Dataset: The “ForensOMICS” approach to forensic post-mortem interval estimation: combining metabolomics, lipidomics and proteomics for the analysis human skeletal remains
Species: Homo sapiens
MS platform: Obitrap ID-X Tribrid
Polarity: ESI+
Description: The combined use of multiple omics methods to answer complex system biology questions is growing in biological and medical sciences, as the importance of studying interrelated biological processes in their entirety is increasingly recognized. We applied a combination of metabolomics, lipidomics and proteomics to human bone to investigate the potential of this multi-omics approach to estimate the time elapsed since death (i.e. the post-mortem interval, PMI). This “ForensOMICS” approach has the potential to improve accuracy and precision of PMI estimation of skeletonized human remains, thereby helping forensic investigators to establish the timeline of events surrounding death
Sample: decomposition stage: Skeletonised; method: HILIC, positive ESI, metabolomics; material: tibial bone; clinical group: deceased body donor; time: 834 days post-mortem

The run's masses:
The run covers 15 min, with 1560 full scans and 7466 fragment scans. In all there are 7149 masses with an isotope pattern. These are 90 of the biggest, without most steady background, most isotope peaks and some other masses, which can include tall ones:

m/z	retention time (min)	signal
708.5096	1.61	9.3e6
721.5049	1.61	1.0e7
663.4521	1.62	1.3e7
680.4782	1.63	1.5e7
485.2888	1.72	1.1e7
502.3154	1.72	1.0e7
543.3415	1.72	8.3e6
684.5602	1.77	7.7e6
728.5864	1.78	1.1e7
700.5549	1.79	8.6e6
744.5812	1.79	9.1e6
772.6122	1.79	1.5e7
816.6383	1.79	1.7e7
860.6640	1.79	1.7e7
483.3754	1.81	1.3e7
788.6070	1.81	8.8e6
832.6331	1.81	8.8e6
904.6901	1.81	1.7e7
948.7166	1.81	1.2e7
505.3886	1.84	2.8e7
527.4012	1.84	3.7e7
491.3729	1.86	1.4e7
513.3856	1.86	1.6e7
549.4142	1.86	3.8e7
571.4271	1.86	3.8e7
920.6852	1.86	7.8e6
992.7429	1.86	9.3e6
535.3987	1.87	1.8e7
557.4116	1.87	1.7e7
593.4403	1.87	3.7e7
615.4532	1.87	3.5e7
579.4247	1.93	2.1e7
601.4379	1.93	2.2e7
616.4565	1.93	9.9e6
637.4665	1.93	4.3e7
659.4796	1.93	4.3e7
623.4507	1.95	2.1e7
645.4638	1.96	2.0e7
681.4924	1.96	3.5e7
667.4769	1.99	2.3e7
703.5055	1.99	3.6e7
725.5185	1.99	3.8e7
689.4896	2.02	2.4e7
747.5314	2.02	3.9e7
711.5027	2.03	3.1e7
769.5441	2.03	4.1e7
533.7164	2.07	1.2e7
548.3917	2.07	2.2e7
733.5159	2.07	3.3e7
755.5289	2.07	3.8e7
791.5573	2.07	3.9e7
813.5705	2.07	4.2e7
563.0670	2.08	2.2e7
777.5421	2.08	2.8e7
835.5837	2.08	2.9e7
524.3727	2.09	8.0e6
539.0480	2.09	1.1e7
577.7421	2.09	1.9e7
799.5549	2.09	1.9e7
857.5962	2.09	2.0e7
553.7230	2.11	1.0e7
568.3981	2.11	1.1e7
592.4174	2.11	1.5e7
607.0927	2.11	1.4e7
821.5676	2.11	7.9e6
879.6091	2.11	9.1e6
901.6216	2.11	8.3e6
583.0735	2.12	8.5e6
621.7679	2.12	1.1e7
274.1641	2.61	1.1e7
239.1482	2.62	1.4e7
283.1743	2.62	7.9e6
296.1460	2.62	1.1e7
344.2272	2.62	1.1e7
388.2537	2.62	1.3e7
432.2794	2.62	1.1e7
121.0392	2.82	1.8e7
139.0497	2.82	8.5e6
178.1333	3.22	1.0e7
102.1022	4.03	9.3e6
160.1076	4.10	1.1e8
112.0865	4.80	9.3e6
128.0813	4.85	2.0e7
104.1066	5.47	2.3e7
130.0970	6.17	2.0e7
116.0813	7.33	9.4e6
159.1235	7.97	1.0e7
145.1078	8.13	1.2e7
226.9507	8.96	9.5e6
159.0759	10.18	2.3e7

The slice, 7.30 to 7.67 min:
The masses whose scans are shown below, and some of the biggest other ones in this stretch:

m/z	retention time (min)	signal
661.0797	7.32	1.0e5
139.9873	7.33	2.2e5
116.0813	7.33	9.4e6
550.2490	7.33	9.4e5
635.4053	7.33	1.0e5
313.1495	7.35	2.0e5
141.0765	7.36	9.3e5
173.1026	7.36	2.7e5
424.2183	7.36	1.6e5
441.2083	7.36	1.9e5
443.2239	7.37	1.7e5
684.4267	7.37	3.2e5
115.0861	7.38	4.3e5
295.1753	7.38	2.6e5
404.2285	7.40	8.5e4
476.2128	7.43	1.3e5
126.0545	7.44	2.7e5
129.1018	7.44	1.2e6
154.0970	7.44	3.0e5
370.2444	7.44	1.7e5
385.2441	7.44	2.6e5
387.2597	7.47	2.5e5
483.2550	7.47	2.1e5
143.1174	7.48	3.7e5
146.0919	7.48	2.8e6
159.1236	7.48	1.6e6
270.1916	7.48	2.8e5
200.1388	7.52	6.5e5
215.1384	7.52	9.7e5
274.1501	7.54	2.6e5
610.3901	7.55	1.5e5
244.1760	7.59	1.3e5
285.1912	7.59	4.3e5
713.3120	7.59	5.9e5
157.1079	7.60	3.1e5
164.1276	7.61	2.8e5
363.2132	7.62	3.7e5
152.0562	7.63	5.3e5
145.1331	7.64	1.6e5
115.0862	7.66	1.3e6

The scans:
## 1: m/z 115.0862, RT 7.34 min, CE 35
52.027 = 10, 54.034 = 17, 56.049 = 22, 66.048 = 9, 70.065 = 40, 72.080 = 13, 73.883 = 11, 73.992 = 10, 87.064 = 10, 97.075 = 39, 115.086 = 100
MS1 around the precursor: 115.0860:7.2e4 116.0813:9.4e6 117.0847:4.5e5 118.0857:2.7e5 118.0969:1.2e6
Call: Composition C5H11N2O+; not identified further. May be an in-source fragment. (p = 1.00).
Fragment ions:
m/z 115.086 precursor
m/z 97.075 C5H9N2+ (loss of H2O)
m/z 72.080 C4H10N+ (loss of HNCO)
m/z 70.065 C4H8N+ (loss of CH3NO)
m/z 56.049 C3H6N+ (loss of C2H5NO)
m/z 54.034 C3H4N+ (loss of C2H7NO)

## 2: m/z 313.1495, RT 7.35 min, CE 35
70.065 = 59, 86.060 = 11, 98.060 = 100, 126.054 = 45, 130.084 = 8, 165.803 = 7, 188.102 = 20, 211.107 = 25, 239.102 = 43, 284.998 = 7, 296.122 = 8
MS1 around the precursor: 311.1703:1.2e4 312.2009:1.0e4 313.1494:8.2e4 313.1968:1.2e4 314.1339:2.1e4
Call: C13H21N4O5+; most likely C13H20N4O5 as [M+H]+. No structure assigned. (p = 0.98). Likely class: Carboxylic acids and derivatives.
Fragment ions:
m/z 296.122 C13H18N3O5+ (loss of NH3)
m/z 239.102 C11H15N2O4+ (loss of C2H6N2O)
m/z 211.107 C10H15N2O3+
m/z 188.102 C7H14N3O3+
m/z 126.054 C6H8NO2+
m/z 98.060 C5H8NO+
m/z 86.060 C4H8NO+
m/z 70.065 C4H8N+
Structure candidates for C13H20N4O5 [M+H]+, most likely first:
0.20 NC(=O)CNC(=O)C1CC(O)CN1C(=O)C1CCCN1C=O (in silico)
0.80 something else

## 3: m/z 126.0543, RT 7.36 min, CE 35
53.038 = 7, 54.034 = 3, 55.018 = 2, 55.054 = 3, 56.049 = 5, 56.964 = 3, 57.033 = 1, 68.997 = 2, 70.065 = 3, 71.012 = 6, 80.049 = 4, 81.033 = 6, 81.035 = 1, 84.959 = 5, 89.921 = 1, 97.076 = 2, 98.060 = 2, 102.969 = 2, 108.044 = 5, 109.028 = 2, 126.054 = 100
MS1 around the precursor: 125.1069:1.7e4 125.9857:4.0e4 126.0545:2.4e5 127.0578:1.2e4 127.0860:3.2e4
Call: Composition C6H8NO2+; not identified further. (p = 1.00).
Fragment ions:
m/z 126.054 precursor
m/z 109.028 C6H5O2+ (loss of NH3)
m/z 108.044 C6H6NO+ (loss of H2O)
m/z 98.060 C5H8NO+ (loss of CO)
m/z 81.033 C5H5O+ (loss of CH3NO)
m/z 80.049 C5H6N+ (loss of CH2O2)
m/z 71.012 C3H3O2+ (loss of C3H5N)
m/z 70.065 C4H8N+ (loss of C2O2)
m/z 68.997 C3HO2+ (loss of C3H7N)
m/z 57.033 C3H5O+ (loss of C3H3NO)
m/z 56.049 C3H6N+ (loss of C3H2O2)
m/z 55.054 C4H7+ (loss of C2HNO2)
m/z 55.018 C3H3O+ (loss of C3H5NO)
m/z 54.034 C3H4N+ (loss of C3H4O2)
m/z 53.038 C4H5+ (loss of C2H3NO2)

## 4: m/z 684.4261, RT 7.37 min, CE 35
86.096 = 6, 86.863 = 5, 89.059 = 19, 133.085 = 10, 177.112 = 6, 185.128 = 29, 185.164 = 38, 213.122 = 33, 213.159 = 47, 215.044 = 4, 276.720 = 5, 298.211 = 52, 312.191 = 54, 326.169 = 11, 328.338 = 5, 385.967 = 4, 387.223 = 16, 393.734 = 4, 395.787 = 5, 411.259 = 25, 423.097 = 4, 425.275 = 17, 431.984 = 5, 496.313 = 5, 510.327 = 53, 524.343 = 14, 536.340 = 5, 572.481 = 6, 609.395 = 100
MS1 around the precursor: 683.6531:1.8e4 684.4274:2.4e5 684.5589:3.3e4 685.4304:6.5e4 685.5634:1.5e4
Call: Precursor loses C2H5NO2 to 609.395. No confident formula. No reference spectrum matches.

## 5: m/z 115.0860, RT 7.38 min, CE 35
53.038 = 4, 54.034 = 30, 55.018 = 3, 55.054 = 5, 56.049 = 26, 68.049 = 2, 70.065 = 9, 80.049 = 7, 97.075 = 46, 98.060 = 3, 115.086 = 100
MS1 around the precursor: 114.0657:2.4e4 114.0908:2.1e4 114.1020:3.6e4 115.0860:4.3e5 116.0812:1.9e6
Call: Composition C5H11N2O+; not identified further. (p = 1.00).
Fragment ions:
m/z 115.086 precursor
m/z 98.060 C5H8NO+ (loss of NH3)
m/z 97.075 C5H9N2+ (loss of H2O)
m/z 80.049 C5H6N+ (loss of H2O + NH3)
m/z 70.065 C4H8N+ (loss of CH3NO)
m/z 68.049 C4H6N+ (loss of CH5NO)
m/z 56.049 C3H6N+ (loss of C2H5NO)
m/z 55.054 C4H7+ (loss of CH4N2O)
m/z 55.018 C3H3O+ (loss of C2H8N2)
m/z 54.034 C3H4N+ (loss of C2H7NO)
m/z 53.038 C4H5+ (loss of CH6N2O)

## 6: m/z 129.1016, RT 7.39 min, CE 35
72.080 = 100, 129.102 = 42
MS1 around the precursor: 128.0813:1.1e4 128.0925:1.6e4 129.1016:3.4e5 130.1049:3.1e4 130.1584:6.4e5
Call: C6H13N2O+; most likely C6H12N2O as [M+H]+. No structure assigned. (p = 0.98). Likely class: Carboxylic acids and derivatives.
Fragment ions:
m/z 129.102 precursor
m/z 72.080 C4H10N+ (loss of C2H3NO)
Structure candidates for C6H12N2O [M+H]+, most likely first:
0.32 2-amino-1-pyrrolidin-1-ylethanone, NCC(=O)N1CCCC1
0.68 something else

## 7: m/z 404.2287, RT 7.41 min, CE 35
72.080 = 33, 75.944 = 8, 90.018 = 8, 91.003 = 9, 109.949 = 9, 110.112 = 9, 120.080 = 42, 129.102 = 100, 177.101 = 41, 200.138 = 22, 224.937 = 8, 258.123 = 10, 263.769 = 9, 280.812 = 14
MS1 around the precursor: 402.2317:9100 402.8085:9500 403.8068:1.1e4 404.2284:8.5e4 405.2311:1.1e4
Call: No confident formula. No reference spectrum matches.

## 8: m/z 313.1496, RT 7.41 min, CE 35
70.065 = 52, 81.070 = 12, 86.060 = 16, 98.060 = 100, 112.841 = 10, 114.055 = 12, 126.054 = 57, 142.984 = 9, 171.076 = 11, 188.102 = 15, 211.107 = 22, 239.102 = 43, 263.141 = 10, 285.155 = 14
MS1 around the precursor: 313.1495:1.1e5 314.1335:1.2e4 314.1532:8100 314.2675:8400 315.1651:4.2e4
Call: C13H21N4O5+; most likely C13H20N4O5 as [M+H]+. No structure assigned. (p = 0.97). Likely class: Carboxylic acids and derivatives.
Fragment ions:
m/z 285.155 C12H21N4O4+ (loss of CO)
m/z 239.102 C11H15N2O4+ (loss of C2H6N2O)
m/z 211.107 C10H15N2O3+
m/z 188.102 C7H14N3O3+
m/z 171.076 C7H11N2O3+
m/z 126.054 C6H8NO2+
m/z 114.055 C5H8NO2+
m/z 98.060 C5H8NO+
m/z 86.060 C4H8NO+
m/z 81.070 C6H9+
m/z 70.065 C4H8N+
Structure candidates for C13H20N4O5 [M+H]+, most likely first:
0.20 NC(=O)CNC(=O)C1CC(O)CN1C(=O)C1CCCN1C=O (in silico)
0.80 something else

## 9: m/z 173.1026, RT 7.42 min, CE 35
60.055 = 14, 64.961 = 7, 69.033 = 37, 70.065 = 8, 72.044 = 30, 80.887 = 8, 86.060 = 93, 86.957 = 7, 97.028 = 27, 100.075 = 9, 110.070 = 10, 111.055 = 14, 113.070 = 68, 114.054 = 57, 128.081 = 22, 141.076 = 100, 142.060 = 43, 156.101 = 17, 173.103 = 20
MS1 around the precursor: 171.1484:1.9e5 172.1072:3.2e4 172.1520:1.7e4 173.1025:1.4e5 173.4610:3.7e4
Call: C6H13N4O2+; most likely C6H12N4O2 as [M+H]+. No structure assigned. (p = 0.72).
Fragment ions:
m/z 173.103 precursor
m/z 142.060 C5H8N3O2+ (loss of CH5N)
m/z 141.076 C5H9N4O+ (loss of CH4O)
m/z 128.081 C5H10N3O+ (loss of CH3NO)
m/z 114.054 C5H8NO2+ (loss of CH5N3)
m/z 113.070 C5H9N2O+ (loss of CH4N2O)
m/z 111.055 C5H7N2O+ (loss of CH6N2O)
m/z 110.070 C5H8N3+ (loss of CH5NO2)
m/z 100.075 C5H10NO+ (loss of CH3N3O)
m/z 86.060 C4H8NO+ (loss of C2H5N3O)
m/z 72.044 C3H6NO+
m/z 70.065 C4H8N+
m/z 69.033 C4H5O+

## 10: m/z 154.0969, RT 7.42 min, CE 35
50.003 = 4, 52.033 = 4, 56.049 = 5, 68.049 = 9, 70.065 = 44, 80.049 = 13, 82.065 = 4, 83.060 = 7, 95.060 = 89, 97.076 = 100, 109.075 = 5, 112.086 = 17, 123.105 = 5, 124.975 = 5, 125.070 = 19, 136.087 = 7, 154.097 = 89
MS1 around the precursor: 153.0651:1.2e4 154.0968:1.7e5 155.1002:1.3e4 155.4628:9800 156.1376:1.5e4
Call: C7H12N3O+; most likely C7H11N3O as [M+H]+. No structure assigned. (p = 0.83).
Fragment ions:
m/z 154.097 precursor
m/z 136.087 C7H10N3+ (loss of H2O)
m/z 125.070 C6H9N2O+ (loss of CH3N)
m/z 112.086 C5H10N3+ (loss of C2H2O)
m/z 109.075 C6H9N2+ (loss of CH3NO)
m/z 97.076 C5H9N2+ (loss of C2H3NO)
m/z 95.060 C5H7N2+ (loss of C2H5NO)
m/z 83.060 C4H7N2+ (loss of C3H5NO)
m/z 82.065 C5H8N+ (loss of C2H4N2O)
m/z 80.049 C5H6N+ (loss of C2H6N2O)
m/z 70.065 C4H8N+ (loss of C3H4N2O)
m/z 68.049 C4H6N+ (loss of C3H6N2O)
m/z 56.049 C3H6N+ (loss of C4H6N2O)

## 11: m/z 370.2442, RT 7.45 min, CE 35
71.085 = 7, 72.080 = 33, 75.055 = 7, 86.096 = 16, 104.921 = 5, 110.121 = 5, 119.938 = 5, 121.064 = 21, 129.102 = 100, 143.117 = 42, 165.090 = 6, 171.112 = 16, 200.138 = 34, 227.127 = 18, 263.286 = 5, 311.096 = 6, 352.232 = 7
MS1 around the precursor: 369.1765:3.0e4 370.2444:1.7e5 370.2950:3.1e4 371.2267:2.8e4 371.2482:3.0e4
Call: No confident formula. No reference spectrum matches.

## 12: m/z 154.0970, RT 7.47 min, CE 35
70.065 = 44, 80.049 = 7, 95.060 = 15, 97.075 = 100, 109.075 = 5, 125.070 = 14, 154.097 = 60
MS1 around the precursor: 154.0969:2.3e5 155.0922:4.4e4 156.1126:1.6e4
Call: Composition C7H12N3O+; not identified further. (p = 1.00).
Fragment ions:
m/z 154.097 precursor
m/z 125.070 C6H9N2O+ (loss of CH3N)
m/z 109.075 C6H9N2+ (loss of CH3NO)
m/z 97.075 C5H9N2+ (loss of C2H3NO)
m/z 95.060 C5H7N2+ (loss of C2H5NO)
m/z 80.049 C5H6N+ (loss of C2H6N2O)
m/z 70.065 C4H8N+ (loss of C3H4N2O)

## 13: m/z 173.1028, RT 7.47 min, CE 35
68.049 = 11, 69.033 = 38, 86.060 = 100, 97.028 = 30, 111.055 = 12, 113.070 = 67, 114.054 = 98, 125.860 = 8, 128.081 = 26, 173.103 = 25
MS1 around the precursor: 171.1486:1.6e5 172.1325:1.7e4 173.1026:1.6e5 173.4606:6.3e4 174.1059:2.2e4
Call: C6H13N4O2+; most likely C6H12N4O2 as [M+H]+. No structure assigned. (p = 1.00). Likely class: Carboxylic acids and derivatives.
Fragment ions:
m/z 173.103 precursor
m/z 128.081 C5H10N3O+ (loss of CH3NO)
m/z 114.054 C5H8NO2+ (loss of CH5N3)
m/z 113.070 C5H9N2O+ (loss of CH4N2O)
m/z 111.055 C5H7N2O+ (loss of CH6N2O)
m/z 86.060 C4H8NO+ (loss of C2H5N3O)
m/z 69.033 C4H5O+
m/z 68.049 C4H6N+
Structure candidates for C6H12N4O2 [M+H]+, most likely first:
0.14 N=C(N)NCCCC(=O)C(N)=O (in silico)
0.86 something else

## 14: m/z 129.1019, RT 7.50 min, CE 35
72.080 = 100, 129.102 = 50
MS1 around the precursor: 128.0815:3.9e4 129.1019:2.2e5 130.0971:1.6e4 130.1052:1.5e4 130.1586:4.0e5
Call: Composition C6H13N2O+; not identified further. (p = 1.00).
Fragment ions:
m/z 129.102 precursor
m/z 72.080 C4H10N+ (loss of C2H3NO)

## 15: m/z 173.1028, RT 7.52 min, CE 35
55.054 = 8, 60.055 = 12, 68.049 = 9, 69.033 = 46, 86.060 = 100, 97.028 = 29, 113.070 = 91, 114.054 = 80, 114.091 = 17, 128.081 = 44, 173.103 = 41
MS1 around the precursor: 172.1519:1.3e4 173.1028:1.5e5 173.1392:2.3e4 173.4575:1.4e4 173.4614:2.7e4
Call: C6H13N4O2+; most likely C6H12N4O2 as [M+H]+. No structure assigned. (p = 1.00). Likely class: Carboxylic acids and derivatives.
Fragment ions:
m/z 173.103 precursor
m/z 128.081 C5H10N3O+ (loss of CH3NO)
m/z 114.054 C5H8NO2+ (loss of CH5N3)
m/z 113.070 C5H9N2O+ (loss of CH4N2O)
m/z 86.060 C4H8NO+ (loss of C2H5N3O)
m/z 69.033 C4H5O+
m/z 68.049 C4H6N+
m/z 55.054 C4H7+
Structure candidates for C6H12N4O2 [M+H]+, most likely first:
0.14 N=C(N)NCCCC(=O)C(N)=O (in silico)
0.86 something else

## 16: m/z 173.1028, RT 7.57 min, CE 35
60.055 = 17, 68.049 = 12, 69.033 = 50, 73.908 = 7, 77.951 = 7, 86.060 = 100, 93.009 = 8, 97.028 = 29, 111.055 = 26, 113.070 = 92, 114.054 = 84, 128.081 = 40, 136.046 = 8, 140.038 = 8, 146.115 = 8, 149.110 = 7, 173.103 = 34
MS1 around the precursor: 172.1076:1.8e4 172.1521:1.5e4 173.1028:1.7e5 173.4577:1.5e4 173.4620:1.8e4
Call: C6H13N4O2+; most likely C6H12N4O2 as [M+H]+. No structure assigned. (p = 0.99). Likely class: Carboxylic acids and derivatives.
Fragment ions:
m/z 173.103 precursor
m/z 128.081 C5H10N3O+ (loss of CH3NO)
m/z 114.054 C5H8NO2+ (loss of CH5N3)
m/z 113.070 C5H9N2O+ (loss of CH4N2O)
m/z 111.055 C5H7N2O+ (loss of CH6N2O)
m/z 86.060 C4H8NO+ (loss of C2H5N3O)
m/z 69.033 C4H5O+
m/z 68.049 C4H6N+
Structure candidates for C6H12N4O2 [M+H]+, most likely first:
0.14 N=C(N)NCCCC(=O)C(N)=O (in silico)
0.86 something else

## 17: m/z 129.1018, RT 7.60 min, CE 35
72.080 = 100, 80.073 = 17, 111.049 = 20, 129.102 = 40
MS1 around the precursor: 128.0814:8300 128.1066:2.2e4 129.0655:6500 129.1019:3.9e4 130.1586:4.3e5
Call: Composition C6H13N2O+; not identified further. May be an in-source fragment. (p = 0.99).
Fragment ions:
m/z 129.102 precursor
m/z 72.080 C4H10N+ (loss of C2H3NO)

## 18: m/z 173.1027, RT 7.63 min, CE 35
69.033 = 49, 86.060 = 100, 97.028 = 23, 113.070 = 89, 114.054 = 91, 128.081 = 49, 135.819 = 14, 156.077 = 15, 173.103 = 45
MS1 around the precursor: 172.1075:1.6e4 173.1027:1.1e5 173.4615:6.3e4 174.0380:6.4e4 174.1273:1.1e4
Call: C6H13N4O2+; most likely C6H12N4O2 as [M+H]+. No structure assigned. (p = 1.00). Likely class: Carboxylic acids and derivatives.
Fragment ions:
m/z 173.103 precursor
m/z 156.077 C6H10N3O2+ (loss of NH3)
m/z 128.081 C5H10N3O+ (loss of CH3NO)
m/z 114.054 C5H8NO2+ (loss of CH5N3)
m/z 113.070 C5H9N2O+ (loss of CH4N2O)
m/z 86.060 C4H8NO+ (loss of C2H5N3O)
m/z 69.033 C4H5O+
Structure candidates for C6H12N4O2 [M+H]+, most likely first:
0.14 N=C(N)NCCCC(=O)C(N)=O (in silico)
0.86 something else

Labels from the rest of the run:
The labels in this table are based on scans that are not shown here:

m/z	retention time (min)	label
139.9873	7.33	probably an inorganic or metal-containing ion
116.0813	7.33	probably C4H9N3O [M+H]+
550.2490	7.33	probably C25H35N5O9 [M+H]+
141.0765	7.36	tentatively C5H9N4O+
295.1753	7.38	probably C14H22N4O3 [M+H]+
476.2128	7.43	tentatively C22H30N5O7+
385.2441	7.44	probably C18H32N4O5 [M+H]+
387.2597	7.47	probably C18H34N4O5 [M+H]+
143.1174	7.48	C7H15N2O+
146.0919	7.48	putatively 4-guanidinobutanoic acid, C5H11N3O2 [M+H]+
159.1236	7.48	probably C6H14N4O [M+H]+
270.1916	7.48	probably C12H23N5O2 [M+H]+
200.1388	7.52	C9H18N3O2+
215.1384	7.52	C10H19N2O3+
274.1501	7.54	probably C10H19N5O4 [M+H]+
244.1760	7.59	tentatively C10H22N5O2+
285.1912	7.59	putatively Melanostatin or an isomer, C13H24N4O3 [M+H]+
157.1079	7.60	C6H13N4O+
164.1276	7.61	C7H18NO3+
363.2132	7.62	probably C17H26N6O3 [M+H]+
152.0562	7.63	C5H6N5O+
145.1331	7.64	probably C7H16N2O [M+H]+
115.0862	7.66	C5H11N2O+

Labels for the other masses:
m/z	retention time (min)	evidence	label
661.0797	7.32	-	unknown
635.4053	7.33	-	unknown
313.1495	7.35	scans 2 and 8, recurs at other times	probably C13H20N4O5 [M+H]+ (perhaps background, or a peak's tail)
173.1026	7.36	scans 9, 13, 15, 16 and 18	probably C6H12N4O2 [M+H]+
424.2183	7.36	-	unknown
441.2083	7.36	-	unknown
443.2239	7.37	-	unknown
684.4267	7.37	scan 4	unknown
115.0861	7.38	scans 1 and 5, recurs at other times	C5H11N2O+ (perhaps background, or a peak's tail)
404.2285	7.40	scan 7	unknown
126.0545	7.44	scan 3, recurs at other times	C6H8NO2+ (perhaps background, or a peak's tail)
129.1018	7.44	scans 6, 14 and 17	probably C6H12N2O [M+H]+
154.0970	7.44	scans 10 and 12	probably C7H11N3O [M+H]+
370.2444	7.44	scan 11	unknown
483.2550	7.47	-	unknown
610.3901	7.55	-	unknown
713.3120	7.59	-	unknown